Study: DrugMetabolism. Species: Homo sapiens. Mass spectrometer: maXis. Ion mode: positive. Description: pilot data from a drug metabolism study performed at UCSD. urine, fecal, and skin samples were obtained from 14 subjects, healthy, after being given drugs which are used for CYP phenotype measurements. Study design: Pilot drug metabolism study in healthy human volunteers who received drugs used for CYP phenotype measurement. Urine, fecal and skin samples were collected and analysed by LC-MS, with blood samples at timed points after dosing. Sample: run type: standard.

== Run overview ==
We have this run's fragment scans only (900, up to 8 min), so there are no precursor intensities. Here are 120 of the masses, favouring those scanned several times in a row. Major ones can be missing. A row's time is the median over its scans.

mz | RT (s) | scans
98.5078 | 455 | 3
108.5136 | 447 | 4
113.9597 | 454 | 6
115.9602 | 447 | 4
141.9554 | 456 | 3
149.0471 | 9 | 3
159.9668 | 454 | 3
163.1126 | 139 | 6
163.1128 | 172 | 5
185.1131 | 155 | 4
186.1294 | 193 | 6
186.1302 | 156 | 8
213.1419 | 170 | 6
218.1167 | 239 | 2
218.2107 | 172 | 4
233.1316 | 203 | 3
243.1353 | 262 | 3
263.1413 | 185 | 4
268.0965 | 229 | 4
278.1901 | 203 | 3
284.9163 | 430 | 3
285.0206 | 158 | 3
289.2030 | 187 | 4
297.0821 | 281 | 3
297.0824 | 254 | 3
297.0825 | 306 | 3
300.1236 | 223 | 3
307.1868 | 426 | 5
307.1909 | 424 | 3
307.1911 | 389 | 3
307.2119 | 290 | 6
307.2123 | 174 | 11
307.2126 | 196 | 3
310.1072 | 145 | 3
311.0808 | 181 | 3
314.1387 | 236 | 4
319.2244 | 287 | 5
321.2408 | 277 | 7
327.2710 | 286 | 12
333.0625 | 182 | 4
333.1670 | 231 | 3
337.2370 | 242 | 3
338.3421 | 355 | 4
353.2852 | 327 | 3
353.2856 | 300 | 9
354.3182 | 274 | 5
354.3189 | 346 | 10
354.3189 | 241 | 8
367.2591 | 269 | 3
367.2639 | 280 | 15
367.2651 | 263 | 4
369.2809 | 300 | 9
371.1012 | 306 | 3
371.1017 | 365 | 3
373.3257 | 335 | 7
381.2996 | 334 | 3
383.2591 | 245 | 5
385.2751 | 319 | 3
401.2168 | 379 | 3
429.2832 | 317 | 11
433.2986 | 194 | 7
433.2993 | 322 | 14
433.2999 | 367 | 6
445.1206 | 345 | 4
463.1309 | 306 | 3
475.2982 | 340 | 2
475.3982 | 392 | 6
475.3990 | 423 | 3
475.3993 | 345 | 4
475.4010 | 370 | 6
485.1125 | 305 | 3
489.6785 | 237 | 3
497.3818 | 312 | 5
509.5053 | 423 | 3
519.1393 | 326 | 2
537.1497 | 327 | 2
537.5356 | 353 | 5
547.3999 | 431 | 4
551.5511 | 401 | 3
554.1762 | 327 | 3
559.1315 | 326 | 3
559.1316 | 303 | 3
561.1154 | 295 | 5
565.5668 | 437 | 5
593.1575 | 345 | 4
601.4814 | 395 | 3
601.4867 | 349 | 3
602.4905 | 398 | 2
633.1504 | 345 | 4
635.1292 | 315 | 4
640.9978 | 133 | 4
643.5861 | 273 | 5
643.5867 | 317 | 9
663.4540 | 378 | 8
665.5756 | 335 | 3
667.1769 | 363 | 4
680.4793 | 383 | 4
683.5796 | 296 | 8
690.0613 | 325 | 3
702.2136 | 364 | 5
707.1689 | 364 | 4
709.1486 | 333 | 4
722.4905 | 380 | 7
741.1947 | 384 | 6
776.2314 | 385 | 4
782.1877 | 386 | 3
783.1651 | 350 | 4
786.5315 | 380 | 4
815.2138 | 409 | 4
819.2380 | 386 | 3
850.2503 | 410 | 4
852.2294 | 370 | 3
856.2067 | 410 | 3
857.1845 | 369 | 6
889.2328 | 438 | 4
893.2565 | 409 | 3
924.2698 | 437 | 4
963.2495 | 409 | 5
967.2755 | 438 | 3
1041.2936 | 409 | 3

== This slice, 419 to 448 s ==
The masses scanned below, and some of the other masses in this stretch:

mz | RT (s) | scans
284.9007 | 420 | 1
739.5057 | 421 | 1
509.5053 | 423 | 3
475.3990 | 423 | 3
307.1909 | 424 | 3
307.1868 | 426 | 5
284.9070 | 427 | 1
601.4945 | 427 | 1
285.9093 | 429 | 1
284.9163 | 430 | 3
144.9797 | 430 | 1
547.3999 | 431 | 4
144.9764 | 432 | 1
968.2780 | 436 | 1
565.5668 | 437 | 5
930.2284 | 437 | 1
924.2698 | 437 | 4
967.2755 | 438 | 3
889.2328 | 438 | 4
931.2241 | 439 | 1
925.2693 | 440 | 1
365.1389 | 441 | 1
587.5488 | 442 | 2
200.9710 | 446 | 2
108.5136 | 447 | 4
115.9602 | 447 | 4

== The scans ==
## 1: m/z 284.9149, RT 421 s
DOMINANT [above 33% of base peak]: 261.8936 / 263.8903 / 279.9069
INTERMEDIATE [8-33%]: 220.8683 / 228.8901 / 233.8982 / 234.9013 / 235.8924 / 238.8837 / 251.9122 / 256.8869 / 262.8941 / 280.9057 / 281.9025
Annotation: Likely inorganic or metal-containing ion. Confidence 0.80.

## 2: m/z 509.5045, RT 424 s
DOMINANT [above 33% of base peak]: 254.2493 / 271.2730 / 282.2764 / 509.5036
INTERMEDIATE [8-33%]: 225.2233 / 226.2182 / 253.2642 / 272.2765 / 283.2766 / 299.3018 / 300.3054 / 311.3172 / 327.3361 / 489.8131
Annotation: The ion is C32H65N2O2+. This scan alone may not settle the call.

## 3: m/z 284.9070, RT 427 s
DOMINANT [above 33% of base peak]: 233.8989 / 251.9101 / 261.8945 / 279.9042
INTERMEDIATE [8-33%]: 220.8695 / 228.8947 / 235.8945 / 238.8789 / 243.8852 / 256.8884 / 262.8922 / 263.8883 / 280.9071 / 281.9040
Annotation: Likely inorganic or metal-containing ion. Confidence 0.80.

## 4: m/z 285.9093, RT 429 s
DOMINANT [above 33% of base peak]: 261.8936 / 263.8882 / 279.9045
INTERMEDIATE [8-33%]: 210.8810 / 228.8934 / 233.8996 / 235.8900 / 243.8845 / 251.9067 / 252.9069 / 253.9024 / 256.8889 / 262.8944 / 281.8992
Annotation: Likely inorganic or metal-containing ion. Confidence 0.80.

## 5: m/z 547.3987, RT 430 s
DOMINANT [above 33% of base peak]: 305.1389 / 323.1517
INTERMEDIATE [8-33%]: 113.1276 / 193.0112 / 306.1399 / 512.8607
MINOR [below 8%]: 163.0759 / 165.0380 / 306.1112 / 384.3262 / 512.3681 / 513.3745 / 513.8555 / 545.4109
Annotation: Likely formula C33H54O6 ([M+H]+, ion C33H55O6+). This scan alone may not settle the call. Confidence 0.82.
Peaks:
  305.1389 C17H21O5+
  193.0112 C9H5O5+
  165.0380 C5H9O6+
  163.0759 C10H11O2+
Ranked candidates for C33H54O6 [M+H]+:
  Tris(2-ethylhexyl)trimellitate, CCCCC(CC)COC(=O)c1ccc(C(=O)OCC(CC)CCCC)c(C(=O)OCC(CC)CCCC)c1 31%
  trioctyl benzene-1,2,4-tricarboxylate, CCCCCCCCOC(=O)c1ccc(C(=O)OCCCCCCCC)c(C(=O)OCCCCCCCC)c1 15%
  tris(2-methylheptyl) benzene-1,2,4-tricarboxylate, CCCCCC(C)COC(=O)c1ccc(C(=O)OCC(C)CCCCC)c(C(=O)OCC(C)CCCCC)c1 9%
  trioctan-2-yl benzene-1,2,4-tricarboxylate, CCCCCCC(C)OC(=O)c1ccc(C(=O)OC(C)CCCCCC)c(C(=O)OC(C)CCCCCC)c1 3%
  other 42%

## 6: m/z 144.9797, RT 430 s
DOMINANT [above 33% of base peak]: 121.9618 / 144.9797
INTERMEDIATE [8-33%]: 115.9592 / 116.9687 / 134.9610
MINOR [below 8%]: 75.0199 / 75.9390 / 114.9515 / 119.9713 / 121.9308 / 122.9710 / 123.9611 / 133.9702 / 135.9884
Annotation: Likely inorganic or metal-containing ion. Confidence 0.80.

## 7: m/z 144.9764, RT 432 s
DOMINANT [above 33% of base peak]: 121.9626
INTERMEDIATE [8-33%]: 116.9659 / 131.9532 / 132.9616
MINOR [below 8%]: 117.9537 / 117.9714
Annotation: Likely inorganic or metal-containing ion. This scan alone may not settle the call. Confidence 0.76.

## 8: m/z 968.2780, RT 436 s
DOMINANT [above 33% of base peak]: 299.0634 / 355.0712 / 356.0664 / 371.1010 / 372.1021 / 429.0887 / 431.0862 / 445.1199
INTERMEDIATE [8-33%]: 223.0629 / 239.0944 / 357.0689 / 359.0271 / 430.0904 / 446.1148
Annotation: Likely siloxane background ion. Confidence 0.95.

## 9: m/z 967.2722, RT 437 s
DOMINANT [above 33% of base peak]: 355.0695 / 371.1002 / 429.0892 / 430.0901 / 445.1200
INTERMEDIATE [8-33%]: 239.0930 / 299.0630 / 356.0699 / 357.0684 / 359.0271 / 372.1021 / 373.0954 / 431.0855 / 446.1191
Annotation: Likely siloxane background ion. Confidence 0.95.

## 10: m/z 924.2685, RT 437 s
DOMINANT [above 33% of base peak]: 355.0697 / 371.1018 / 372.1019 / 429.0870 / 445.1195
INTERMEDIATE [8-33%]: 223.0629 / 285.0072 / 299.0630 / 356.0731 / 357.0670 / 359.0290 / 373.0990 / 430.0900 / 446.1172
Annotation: Likely siloxane background ion. Confidence 0.95.

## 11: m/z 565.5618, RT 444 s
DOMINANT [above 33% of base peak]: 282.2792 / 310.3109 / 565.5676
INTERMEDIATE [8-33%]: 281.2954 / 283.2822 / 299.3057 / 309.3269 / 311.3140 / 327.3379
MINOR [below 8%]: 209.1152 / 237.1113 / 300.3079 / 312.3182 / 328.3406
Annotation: [M+H]+ of C36H72N2O2; probably N-[2-(hexadecanoylamino)ethyl]octadecanamide, CCCCCCCCCCCCCCCCCC(=O)NCCNC(=O)CCCCCCCCCCCCCCC or a near isomer. Confidence 0.73.
Peaks:
  565.5676 precursor
  327.3379 C20H43N2O+
  310.3109 C20H40NO+
  309.3269 C20H41N2+
  299.3057 C18H39N2O+
  282.2792 C18H36NO+
  281.2954 C18H37N2+

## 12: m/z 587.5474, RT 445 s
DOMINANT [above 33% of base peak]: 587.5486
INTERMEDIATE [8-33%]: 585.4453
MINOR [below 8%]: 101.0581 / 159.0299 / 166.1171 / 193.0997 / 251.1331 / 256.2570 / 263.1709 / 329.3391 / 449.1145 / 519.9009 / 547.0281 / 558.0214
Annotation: The ion is C36H72N2NaO2+. This ion alone may not settle the call.

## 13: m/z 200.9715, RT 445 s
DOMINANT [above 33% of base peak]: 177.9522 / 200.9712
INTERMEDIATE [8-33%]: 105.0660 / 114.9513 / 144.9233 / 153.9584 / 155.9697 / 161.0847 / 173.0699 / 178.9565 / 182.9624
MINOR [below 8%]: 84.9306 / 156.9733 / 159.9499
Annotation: Likely inorganic or metal-containing ion. This scan alone may not settle the call. Confidence 0.78.

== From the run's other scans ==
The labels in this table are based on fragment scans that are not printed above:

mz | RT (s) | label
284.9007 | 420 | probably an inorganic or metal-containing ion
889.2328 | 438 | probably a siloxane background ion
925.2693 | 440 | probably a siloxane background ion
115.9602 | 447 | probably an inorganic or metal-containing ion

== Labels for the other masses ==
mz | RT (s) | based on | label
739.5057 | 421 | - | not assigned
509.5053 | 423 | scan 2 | probably C32H65N2O2+
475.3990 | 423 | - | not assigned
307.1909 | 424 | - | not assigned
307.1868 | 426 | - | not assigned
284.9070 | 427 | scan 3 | probably an inorganic or metal-containing ion
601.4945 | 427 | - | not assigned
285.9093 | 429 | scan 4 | probably an inorganic or metal-containing ion
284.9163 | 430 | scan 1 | probably an inorganic or metal-containing ion
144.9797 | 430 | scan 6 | probably an inorganic or metal-containing ion
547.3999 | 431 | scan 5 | probably C33H54O6 [M+H]+
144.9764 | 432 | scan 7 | probably an inorganic or metal-containing ion
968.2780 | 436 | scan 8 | probably a siloxane background ion
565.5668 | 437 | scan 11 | likely N-[2-(hexadecanoylamino)ethyl]octadecanamide or an isomer, C36H72N2O2 [M+H]+, usually a lab contaminant
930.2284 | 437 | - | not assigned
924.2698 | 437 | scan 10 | probably a siloxane background ion
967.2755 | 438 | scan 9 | probably a siloxane background ion
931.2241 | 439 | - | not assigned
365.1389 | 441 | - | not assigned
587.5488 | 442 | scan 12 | probably C36H72N2NaO2+
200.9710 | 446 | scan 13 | probably an inorganic or metal-containing ion
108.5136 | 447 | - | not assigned